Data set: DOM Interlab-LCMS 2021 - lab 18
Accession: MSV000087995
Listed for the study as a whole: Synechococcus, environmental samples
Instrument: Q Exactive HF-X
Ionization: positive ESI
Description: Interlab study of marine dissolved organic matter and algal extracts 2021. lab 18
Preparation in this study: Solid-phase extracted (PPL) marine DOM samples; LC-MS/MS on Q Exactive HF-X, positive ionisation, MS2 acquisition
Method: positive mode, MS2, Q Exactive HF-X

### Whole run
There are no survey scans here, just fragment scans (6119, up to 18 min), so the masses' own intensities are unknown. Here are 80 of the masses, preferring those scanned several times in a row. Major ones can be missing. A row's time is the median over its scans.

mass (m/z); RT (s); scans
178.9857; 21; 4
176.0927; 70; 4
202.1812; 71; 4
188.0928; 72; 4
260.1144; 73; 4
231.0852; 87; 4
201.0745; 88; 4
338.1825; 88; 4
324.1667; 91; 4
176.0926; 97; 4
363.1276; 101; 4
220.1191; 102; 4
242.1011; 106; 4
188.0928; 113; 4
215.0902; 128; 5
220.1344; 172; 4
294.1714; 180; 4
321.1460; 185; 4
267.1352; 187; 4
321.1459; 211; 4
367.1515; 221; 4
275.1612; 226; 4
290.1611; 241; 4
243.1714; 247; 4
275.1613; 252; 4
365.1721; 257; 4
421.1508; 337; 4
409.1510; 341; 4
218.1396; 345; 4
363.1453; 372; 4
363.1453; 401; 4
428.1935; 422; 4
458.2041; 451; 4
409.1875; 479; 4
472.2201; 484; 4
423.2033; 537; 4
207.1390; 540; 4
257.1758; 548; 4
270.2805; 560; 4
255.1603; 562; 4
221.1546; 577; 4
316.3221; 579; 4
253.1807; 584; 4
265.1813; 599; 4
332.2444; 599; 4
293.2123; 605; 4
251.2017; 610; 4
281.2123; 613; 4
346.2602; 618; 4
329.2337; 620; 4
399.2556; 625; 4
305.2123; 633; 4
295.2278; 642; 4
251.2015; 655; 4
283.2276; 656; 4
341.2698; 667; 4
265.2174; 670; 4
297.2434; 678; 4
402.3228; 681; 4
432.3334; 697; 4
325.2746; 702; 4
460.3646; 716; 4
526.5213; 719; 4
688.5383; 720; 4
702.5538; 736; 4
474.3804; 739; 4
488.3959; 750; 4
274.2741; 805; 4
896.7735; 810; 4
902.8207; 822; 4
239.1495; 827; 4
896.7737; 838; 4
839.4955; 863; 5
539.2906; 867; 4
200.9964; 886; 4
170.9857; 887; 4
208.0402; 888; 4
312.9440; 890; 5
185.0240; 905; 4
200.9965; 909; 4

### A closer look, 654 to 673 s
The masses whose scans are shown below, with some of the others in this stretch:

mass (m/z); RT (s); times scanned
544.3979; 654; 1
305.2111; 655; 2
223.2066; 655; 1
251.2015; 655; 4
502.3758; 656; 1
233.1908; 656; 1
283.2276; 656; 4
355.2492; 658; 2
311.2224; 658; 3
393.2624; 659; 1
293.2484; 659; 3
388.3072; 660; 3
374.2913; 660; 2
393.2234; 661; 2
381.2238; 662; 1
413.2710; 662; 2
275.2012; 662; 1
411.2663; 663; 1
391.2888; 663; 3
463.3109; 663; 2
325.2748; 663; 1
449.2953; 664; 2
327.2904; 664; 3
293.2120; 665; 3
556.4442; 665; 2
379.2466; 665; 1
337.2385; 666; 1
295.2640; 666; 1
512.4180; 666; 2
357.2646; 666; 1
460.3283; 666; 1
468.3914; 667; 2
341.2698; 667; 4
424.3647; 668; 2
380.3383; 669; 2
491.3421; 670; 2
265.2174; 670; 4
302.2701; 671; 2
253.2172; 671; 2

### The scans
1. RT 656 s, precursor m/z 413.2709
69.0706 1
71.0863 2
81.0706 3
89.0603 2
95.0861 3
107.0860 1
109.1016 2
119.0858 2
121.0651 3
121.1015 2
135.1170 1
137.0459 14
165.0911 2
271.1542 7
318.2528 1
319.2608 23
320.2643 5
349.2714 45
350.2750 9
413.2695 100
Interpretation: Low-mass fragments fit 109.1016 C8H13+, 95.0861 C7H11+, 81.0706 C6H9+. No formula scored well. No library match.

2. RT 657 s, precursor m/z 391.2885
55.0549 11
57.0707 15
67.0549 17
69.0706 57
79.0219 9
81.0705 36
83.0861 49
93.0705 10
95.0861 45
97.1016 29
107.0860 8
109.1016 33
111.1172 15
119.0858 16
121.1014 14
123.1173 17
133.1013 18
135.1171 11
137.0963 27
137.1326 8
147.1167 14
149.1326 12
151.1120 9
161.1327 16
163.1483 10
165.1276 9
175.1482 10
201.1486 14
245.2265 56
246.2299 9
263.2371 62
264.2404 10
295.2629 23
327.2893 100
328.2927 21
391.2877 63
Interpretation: Low-mass fragments fit 163.1483 C12H19+, 161.1327 C12H17+, 149.1326 C11H17+, 147.1167 C11H15+, 137.1326 C10H17+, 135.1171 C10H15+, 133.1013 C10H13+, 123.1173 C9H15+, 121.1014 C9H13+, 119.0858 C9H11+, 111.1172 C8H15+, 109.1016 C8H13+, 107.0860 C8H11+, 97.1016 C7H13+, 95.0861 C7H11+, 93.0705 C7H9+, 83.0861 C6H11+, 81.0705 C6H9+, 69.0706 C5H9+, 67.0549 C5H7+, 57.0707 C4H9+, 55.0549 C4H7+. Tentative formulas, best first: C21H43O4S+ 0.36. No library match.

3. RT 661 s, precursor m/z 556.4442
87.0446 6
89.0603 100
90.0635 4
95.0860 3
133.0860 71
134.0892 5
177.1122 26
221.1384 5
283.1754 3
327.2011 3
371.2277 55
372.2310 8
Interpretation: Likely Octaethylene glycol monododecyl ether, CCCCCCCCCCCCOCCOCCOCCOCCOCCOCCOCCOCCO or a close isomer (C28H58O9, [M+NH4]+). Class: Organooxygen compounds.
Peaks: 371.2277 C16H35O9+ | 221.1384 C10H21O5+ | 177.1122 C8H17O4+ | 133.0860 C6H13O3+ | 89.0603 C4H9O2+ | 87.0446 C4H7O2+

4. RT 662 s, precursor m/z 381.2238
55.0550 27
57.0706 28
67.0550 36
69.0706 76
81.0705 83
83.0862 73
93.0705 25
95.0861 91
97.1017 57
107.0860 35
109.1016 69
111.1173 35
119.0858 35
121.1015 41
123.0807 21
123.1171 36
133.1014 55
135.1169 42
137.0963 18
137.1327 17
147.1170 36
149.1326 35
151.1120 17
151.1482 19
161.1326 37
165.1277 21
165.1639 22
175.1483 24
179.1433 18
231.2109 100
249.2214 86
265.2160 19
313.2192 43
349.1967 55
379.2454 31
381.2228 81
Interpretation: Precursor loses CH4O to 349.1967. Low-mass fragments fit 165.1639 C12H21+, 161.1326 C12H17+, 151.1482 C11H19+, 149.1326 C11H17+, 147.1170 C11H15+, 137.1327 C10H17+, 135.1169 C10H15+, 133.1014 C10H13+, 123.1171 C9H15+, 121.1015 C9H13+, 119.0858 C9H11+, 111.1173 C8H15+, 109.1016 C8H13+, 107.0860 C8H11+, 97.1017 C7H13+, 95.0861 C7H11+, 93.0705 C7H9+, 83.0862 C6H11+, 81.0705 C6H9+, 69.0706 C5H9+, 67.0550 C5H7+, 57.0706 C4H9+, 55.0550 C4H7+. No formula scored well. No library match. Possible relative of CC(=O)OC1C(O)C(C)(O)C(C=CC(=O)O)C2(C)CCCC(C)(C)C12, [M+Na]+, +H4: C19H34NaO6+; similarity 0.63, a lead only.

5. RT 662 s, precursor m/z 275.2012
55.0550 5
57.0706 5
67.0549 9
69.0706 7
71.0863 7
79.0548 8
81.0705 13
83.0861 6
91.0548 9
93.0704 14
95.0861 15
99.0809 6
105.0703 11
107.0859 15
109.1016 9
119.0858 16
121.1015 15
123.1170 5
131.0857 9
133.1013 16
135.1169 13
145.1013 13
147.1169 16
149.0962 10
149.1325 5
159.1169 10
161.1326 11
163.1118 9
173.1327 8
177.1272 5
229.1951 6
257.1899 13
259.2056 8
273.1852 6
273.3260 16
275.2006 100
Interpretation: Composition C18H27O2+; not identified further. Class: Fatty Acyls.
Peaks: 275.2006 C18H27O2+ (precursor) | 257.1899 C18H25O+ (H2O lost) | 229.1951 C17H25+ (CH2O2 lost) | 177.1272 C12H17O+ (C6H10O lost) | 173.1327 C13H17+ | 163.1118 C11H15O+ | 161.1326 C12H17+ | 159.1169 C12H15+ | 149.1325 C11H17+ | 149.0962 C10H13O+ | 147.1169 C11H15+ | 145.1013 C11H13+ | 135.1169 C10H15+ | 133.1013 C10H13+ | 131.0857 C10H11+ | 123.1170 C9H15+ | 121.1015 C9H13+ | 119.0858 C9H11+ | 109.1016 C8H13+ | 107.0859 C8H11+ | 105.0703 C8H9+ | 99.0809 C6H11O+ | 95.0861 C7H11+ | 93.0704 C7H9+ | 91.0548 C7H7+ | 83.0861 C6H11+ | 81.0705 C6H9+ | 79.0548 C6H7+ | 71.0863 C5H11+ | 69.0706 C5H9+ | 67.0549 C5H7+ | 57.0706 C4H9+ | 55.0550 C4H7+

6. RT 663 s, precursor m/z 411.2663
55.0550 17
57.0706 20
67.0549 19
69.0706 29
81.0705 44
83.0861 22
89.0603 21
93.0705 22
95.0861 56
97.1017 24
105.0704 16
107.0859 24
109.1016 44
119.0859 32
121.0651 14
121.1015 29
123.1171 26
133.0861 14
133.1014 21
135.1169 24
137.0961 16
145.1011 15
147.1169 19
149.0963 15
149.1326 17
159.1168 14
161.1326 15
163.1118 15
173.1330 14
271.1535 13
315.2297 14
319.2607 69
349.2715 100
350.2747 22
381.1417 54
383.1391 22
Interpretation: Low-mass fragments fit 173.1330 C13H17+, 161.1326 C12H17+, 159.1168 C12H15+, 149.1326 C11H17+, 147.1169 C11H15+, 145.1011 C11H13+, 135.1169 C10H15+, 133.1014 C10H13+, 123.1171 C9H15+, 121.1015 C9H13+, 119.0859 C9H11+, 109.1016 C8H13+, 107.0859 C8H11+, 105.0704 C8H9+, 97.1017 C7H13+, 95.0861 C7H11+, 93.0705 C7H9+, 89.0603 C4H9O2+, 83.0861 C6H11+, 81.0705 C6H9+, 69.0706 C5H9+, 67.0549 C5H7+, 57.0706 C4H9+, 55.0550 C4H7+. Often a marker: 89.0603 (polyethylene glycol unit); isomers are possible. No formula scored well. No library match.

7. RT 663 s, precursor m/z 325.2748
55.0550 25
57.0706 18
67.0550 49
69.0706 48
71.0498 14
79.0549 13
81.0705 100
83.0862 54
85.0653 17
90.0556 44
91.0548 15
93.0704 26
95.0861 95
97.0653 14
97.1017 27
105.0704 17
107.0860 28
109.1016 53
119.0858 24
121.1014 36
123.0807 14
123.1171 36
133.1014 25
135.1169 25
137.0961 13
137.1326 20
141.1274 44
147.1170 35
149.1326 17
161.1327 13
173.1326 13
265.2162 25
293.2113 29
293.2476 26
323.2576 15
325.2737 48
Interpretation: Composition C20H37O3+; not identified further.
Peaks: 325.2737 C20H37O3+ (precursor) | 293.2476 C19H33O2+ (CH4O lost) | 265.2162 C17H29O2+ (C3H8O lost) | 173.1326 C13H17+ | 161.1327 C12H17+ | 149.1326 C11H17+ | 147.1170 C11H15+ | 141.1274 C9H17O+ | 137.1326 C10H17+ | 137.0961 C9H13O+ | 135.1169 C10H15+ | 133.1014 C10H13+ | 123.1171 C9H15+ | 123.0807 C8H11O+ | 121.1014 C9H13+ | 119.0858 C9H11+ | 109.1016 C8H13+ | 107.0860 C8H11+ | 105.0704 C8H9+ | 97.1017 C7H13+ | 97.0653 C6H9O+ | 95.0861 C7H11+ | 93.0704 C7H9+ | 91.0548 C7H7+ | 85.0653 C5H9O+ | 83.0862 C6H11+ | 81.0705 C6H9+ | 79.0549 C6H7+ | 71.0498 C4H7O+ | 69.0706 C5H9+ | 67.0550 C5H7+ | 57.0706 C4H9+ | 55.0550 C4H7+

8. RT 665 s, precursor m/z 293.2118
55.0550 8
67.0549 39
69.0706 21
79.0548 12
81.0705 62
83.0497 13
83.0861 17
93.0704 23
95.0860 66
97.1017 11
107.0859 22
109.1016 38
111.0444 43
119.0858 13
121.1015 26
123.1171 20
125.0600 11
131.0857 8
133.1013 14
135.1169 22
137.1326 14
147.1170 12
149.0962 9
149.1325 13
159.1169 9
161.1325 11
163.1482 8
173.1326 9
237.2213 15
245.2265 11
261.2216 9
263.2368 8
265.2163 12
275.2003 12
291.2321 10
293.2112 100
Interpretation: Composition C18H29O3+; not identified further.
Peaks: 293.2112 C18H29O3+ (precursor) | 275.2003 C18H27O2+ (H2O lost) | 265.2163 C17H29O2+ (CO lost) | 237.2213 C16H29O+ (C2O2 lost) | 173.1326 C13H17+ | 163.1482 C12H19+ | 161.1325 C12H17+ | 159.1169 C12H15+ | 149.1325 C11H17+ | 149.0962 C10H13O+ | 147.1170 C11H15+ | 137.1326 C10H17+ | 135.1169 C10H15+ | 133.1013 C10H13+ | 131.0857 C10H11+ | 125.0600 C7H9O2+ | 123.1171 C9H15+ | 121.1015 C9H13+ | 119.0858 C9H11+ | 111.0444 C6H7O2+ | 109.1016 C8H13+ | 107.0859 C8H11+ | 97.1017 C7H13+ | 95.0860 C7H11+ | 93.0704 C7H9+ | 83.0861 C6H11+ | 83.0497 C5H7O+ | 81.0705 C6H9+ | 79.0548 C6H7+ | 69.0706 C5H9+ | 67.0549 C5H7+ | 55.0550 C4H7+

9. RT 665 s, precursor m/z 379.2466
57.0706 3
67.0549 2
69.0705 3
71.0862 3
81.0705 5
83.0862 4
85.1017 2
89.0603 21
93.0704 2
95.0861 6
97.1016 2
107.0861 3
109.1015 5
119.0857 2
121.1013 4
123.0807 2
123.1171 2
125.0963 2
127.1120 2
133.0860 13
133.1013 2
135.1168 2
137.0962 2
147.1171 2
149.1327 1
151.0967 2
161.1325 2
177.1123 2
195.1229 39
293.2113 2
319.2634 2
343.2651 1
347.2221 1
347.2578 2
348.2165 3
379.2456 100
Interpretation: C20H36NaO5+; most likely C20H36O5 as [M+Na]+. No structure assigned.
Peaks: 379.2456 C20H36NaO5+ (precursor) | 293.2113 C18H29O3+ | 195.1229 C8H19O5+ | 161.1325 C12H17+ | 151.0967 C6H15O4+ | 147.1171 C11H15+ | 137.0962 C9H13O+ | 135.1168 C10H15+ | 133.1013 C10H13+ | 127.1120 C8H15O+ | 125.0963 C8H13O+ | 123.1171 C9H15+ | 123.0807 C8H11O+ | 121.1013 C9H13+ | 119.0857 C9H11+ | 109.1015 C8H13+ | 107.0861 C8H11+ | 97.1016 C7H13+ | 95.0861 C7H11+ | 93.0704 C7H9+ | 83.0862 C6H11+ | 81.0705 C6H9+ | 71.0862 C5H11+ | 69.0705 C5H9+ | 67.0549 C5H7+ | 57.0706 C4H9+

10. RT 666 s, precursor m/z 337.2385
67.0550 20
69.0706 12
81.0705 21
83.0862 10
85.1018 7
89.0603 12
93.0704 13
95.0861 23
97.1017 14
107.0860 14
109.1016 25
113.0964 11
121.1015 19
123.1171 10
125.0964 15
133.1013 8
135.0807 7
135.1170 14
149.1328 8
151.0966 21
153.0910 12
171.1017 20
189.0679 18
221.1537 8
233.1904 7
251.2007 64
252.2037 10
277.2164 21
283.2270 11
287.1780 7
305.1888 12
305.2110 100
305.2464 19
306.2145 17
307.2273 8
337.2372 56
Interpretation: Composition C20H33O4+; not identified further.
Peaks: 337.2372 C20H33O4+ (precursor) | 307.2273 C19H31O3+ (CH2O lost) | 305.2110 C19H29O3+ (CH4O lost) | 283.2270 C17H31O3+ (C3H2O lost) | 277.2164 C18H29O2+ (C2H4O2 lost) | 251.2007 C16H27O2+ (C4H6O2 lost) | 233.1904 C16H25O+ | 221.1537 C14H21O2+ | 171.1017 C9H15O3+ | 153.0910 C9H13O2+ | 151.0966 C6H15O4+ | 149.1328 C11H17+ | 135.1170 C10H15+ | 135.0807 C9H11O+ | 133.1013 C10H13+ | 125.0964 C8H13O+ | 123.1171 C9H15+ | 121.1015 C9H13+ | 113.0964 C7H13O+ | 109.1016 C8H13+ | 107.0860 C8H11+ | 97.1017 C7H13+ | 95.0861 C7H11+ | 93.0704 C7H9+ | 85.1018 C6H13+ | 83.0862 C6H11+ | 81.0705 C6H9+ | 69.0706 C5H9+ | 67.0550 C5H7+

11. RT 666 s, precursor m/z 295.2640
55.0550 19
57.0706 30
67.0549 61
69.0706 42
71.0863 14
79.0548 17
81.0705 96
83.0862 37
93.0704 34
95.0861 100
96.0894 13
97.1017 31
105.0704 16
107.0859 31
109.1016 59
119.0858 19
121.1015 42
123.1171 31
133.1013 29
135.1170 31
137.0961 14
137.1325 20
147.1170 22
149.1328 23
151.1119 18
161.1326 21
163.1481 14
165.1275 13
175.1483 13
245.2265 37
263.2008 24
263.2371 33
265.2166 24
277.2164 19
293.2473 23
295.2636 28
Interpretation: Composition C19H35O2+; not identified further. Class: Fatty Acyls.
Peaks: 295.2636 C19H35O2+ (precursor) | 265.2166 C17H29O2+ (C2H6 lost) | 263.2371 C18H31O+ (CH4O lost) | 245.2265 C18H29+ | 165.1275 C11H17O+ | 163.1481 C12H19+ | 161.1326 C12H17+ | 151.1119 C10H15O+ | 149.1328 C11H17+ | 147.1170 C11H15+ | 137.1325 C10H17+ | 137.0961 C9H13O+ | 135.1170 C10H15+ | 133.1013 C10H13+ | 123.1171 C9H15+ | 121.1015 C9H13+ | 119.0858 C9H11+ | 109.1016 C8H13+ | 107.0859 C8H11+ | 105.0704 C8H9+ | 97.1017 C7H13+ | 95.0861 C7H11+ | 93.0704 C7H9+ | 83.0862 C6H11+ | 81.0705 C6H9+ | 79.0548 C6H7+ | 71.0863 C5H11+ | 69.0706 C5H9+ | 67.0549 C5H7+ | 57.0706 C4H9+ | 55.0550 C4H7+

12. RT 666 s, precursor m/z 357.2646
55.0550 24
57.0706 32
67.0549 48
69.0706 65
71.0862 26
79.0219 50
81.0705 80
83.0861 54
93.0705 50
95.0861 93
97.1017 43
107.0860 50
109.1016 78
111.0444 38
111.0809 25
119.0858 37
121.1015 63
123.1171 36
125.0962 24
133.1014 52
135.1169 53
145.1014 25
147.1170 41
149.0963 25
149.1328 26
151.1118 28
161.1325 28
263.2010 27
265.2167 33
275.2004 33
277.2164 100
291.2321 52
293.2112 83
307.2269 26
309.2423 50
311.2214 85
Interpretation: Appears at about the same time as scan 9, and together they fit one molecule, C20H36O5, as [M+Na]+ there and [M+H]+ here. The ion is then C20H37O5+.
Peaks: 311.2214 C18H31O4+ (C2H6O lost) | 309.2423 C19H33O3+ (CH4O2 lost) | 307.2269 C19H31O3+ | 293.2112 C18H29O3+ | 291.2321 C19H31O2+ | 277.2164 C18H29O2+ | 275.2004 C18H27O2+ | 265.2167 C17H29O2+ (C3H8O3 lost) | 263.2010 C17H27O2+ | 161.1325 C12H17+ | 151.1118 C10H15O+ | 149.1328 C11H17+ | 149.0963 C10H13O+ | 147.1170 C11H15+ | 145.1014 C11H13+ | 135.1169 C10H15+ | 133.1014 C10H13+ | 125.0962 C8H13O+ | 123.1171 C9H15+ | 121.1015 C9H13+ | 119.0858 C9H11+ | 111.0809 C7H11O+ | 111.0444 C6H7O2+ | 109.1016 C8H13+ | 107.0860 C8H11+ | 97.1017 C7H13+ | 95.0861 C7H11+ | 93.0705 C7H9+ | 83.0861 C6H11+ | 81.0705 C6H9+ | 71.0862 C5H11+ | 69.0706 C5H9+ | 67.0549 C5H7+ | 57.0706 C4H9+ | 55.0550 C4H7+

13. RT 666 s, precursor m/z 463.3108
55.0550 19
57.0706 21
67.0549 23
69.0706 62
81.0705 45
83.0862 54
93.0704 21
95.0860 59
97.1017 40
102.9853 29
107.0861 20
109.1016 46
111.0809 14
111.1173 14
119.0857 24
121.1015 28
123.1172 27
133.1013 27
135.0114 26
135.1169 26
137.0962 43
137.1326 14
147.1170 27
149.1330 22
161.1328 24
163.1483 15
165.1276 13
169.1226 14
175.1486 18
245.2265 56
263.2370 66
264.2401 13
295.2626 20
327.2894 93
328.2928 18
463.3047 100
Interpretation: Low-mass fragments fit 163.1483 C12H19+, 161.1328 C12H17+, 149.1330 C11H17+, 147.1170 C11H15+, 137.1326 C10H17+, 135.1169 C10H15+, 133.1013 C10H13+, 123.1172 C9H15+, 121.1015 C9H13+, 119.0857 C9H11+, 111.1173 C8H15+, 111.0809 C7H11O+, 109.1016 C8H13+, 107.0861 C8H11+, 97.1017 C7H13+, 95.0860 C7H11+, 93.0704 C7H9+, 83.0862 C6H11+, 81.0705 C6H9+, 69.0706 C5H9+, 67.0549 C5H7+, 57.0706 C4H9+, 55.0550 C4H7+. Tentative formulas, best first: C24H47O6S+ 0.19. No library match.

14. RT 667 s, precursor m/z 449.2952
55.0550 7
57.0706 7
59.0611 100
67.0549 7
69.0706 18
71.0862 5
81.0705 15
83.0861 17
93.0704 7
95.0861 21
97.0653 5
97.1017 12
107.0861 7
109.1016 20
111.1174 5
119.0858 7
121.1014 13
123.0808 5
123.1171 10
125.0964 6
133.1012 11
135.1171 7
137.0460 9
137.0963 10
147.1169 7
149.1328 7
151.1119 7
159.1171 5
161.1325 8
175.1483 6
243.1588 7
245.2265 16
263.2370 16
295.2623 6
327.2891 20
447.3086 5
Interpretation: Low-mass fragments fit 161.1325 C12H17+, 159.1171 C12H15+, 149.1328 C11H17+, 147.1169 C11H15+, 135.1171 C10H15+, 133.1012 C10H13+, 123.1171 C9H15+, 121.1014 C9H13+, 119.0858 C9H11+, 111.1174 C8H15+, 109.1016 C8H13+, 107.0861 C8H11+, 97.1017 C7H13+, 97.0653 C6H9O+, 95.0861 C7H11+, 93.0704 C7H9+, 83.0861 C6H11+, 81.0705 C6H9+, 71.0862 C5H11+, 69.0706 C5H9+, 67.0549 C5H7+, 59.0611 C2H7N2+, 57.0706 C4H9+, 55.0550 C4H7+. No formula scored well. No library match.

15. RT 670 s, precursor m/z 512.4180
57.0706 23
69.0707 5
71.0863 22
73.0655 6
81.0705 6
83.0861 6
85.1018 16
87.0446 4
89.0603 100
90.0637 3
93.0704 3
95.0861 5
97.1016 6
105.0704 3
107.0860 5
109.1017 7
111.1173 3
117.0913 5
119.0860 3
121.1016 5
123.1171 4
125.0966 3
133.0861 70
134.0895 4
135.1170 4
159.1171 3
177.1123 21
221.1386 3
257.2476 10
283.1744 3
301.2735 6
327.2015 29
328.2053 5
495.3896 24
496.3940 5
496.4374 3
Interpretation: [M+NH4]+ of C26H54O8; a weak lead is Dodecylheptaglycol, CCCCCCCCCCCCOCCOCCOCCOCCOCCOCCOCCO or something close to it. Class: Organooxygen compounds.
Peaks: 495.3896 C26H55O8+ (NH3 lost) | 327.2015 C14H31O8+ | 257.2476 C16H33O2+ | 177.1123 C8H17O4+ | 135.1170 C10H15+ | 133.0861 C6H13O3+ | 121.1016 C9H13+ | 117.0913 C6H13O2+ | 109.1017 C8H13+ | 107.0860 C8H11+ | 97.1016 C7H13+ | 95.0861 C7H11+ | 89.0603 C4H9O2+ | 87.0446 C4H7O2+ | 85.1018 C6H13+ | 83.0861 C6H11+ | 81.0705 C6H9+ | 73.0655 C4H9O+ | 71.0863 C5H11+ | 69.0707 C5H9+ | 57.0706 C4H9+

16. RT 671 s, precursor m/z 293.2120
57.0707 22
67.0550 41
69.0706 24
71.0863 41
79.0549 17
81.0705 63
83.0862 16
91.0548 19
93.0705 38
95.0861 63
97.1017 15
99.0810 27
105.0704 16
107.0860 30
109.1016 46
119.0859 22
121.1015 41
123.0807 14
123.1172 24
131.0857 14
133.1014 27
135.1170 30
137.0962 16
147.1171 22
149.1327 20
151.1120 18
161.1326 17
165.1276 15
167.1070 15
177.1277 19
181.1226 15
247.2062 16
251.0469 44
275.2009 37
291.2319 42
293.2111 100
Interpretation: Composition C18H29O3+; not identified further. Class: Fatty Acyls.
Peaks: 293.2111 C18H29O3+ (precursor) | 275.2009 C18H27O2+ (H2O lost) | 247.2062 C17H27O+ (CH2O2 lost) | 181.1226 C11H17O2+ | 177.1277 C12H17O+ | 167.1070 C10H15O2+ | 165.1276 C11H17O+ | 161.1326 C12H17+ | 151.1120 C10H15O+ | 149.1327 C11H17+ | 147.1171 C11H15+ | 137.0962 C9H13O+ | 135.1170 C10H15+ | 133.1014 C10H13+ | 131.0857 C10H11+ | 123.1172 C9H15+ | 123.0807 C8H11O+ | 121.1015 C9H13+ | 119.0859 C9H11+ | 109.1016 C8H13+ | 107.0860 C8H11+ | 105.0704 C8H9+ | 99.0810 C6H11O+ | 97.1017 C7H13+ | 95.0861 C7H11+ | 93.0705 C7H9+ | 91.0548 C7H7+ | 83.0862 C6H11+ | 81.0705 C6H9+ | 79.0549 C6H7+ | 71.0863 C5H11+ | 69.0706 C5H9+ | 67.0550 C5H7+ | 57.0707 C4H9+

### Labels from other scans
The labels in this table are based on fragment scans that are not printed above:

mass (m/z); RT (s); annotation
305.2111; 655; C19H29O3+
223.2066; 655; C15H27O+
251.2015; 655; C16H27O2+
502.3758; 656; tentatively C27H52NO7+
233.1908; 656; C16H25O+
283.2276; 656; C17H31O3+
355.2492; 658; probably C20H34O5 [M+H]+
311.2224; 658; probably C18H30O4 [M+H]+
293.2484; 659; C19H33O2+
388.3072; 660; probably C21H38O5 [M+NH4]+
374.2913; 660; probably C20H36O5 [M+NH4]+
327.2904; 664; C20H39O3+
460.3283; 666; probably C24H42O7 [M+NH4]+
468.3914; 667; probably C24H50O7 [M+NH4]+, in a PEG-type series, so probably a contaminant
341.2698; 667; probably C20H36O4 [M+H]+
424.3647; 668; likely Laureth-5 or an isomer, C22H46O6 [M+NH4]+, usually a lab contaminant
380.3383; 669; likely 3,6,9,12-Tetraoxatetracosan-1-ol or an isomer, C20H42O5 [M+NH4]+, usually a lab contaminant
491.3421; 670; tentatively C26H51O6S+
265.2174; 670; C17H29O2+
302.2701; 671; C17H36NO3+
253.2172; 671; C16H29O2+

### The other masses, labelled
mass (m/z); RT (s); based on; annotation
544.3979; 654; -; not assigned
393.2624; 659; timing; probably [M+Na]+ of the molecule that gives 388.3072 (C21H38O5)
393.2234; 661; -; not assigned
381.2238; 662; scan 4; not assigned
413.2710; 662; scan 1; not assigned
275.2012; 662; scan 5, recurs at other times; C18H27O2+ (perhaps background, or a peak's tail)
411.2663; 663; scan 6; not assigned
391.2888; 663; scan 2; not assigned
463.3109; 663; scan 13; not assigned
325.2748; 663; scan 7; C20H37O3+
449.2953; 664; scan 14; not assigned
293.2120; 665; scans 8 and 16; C18H29O3+
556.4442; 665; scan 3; likely Octaethylene glycol monododecyl ether or an isomer, C28H58O9 [M+NH4]+, usually a lab contaminant
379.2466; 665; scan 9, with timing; probably [M+Na]+ of the molecule that gives 357.2646 (C20H36O5)
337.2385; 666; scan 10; C20H33O4+
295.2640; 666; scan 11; C19H35O2+
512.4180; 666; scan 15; tentatively Dodecylheptaglycol or an isomer, C26H54O8 [M+NH4]+, usually a lab contaminant
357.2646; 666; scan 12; probably C20H36O5 [M+H]+

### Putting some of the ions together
- At 660 s, 2 masses probably come from one molecule, C21H38O5: 388.3072 [M+NH4]+ and 393.2624 [M+Na]+.
- At 666 s, 2 masses probably come from one molecule, C20H36O5: 357.2646 [M+H]+ and 379.2466 [M+Na]+.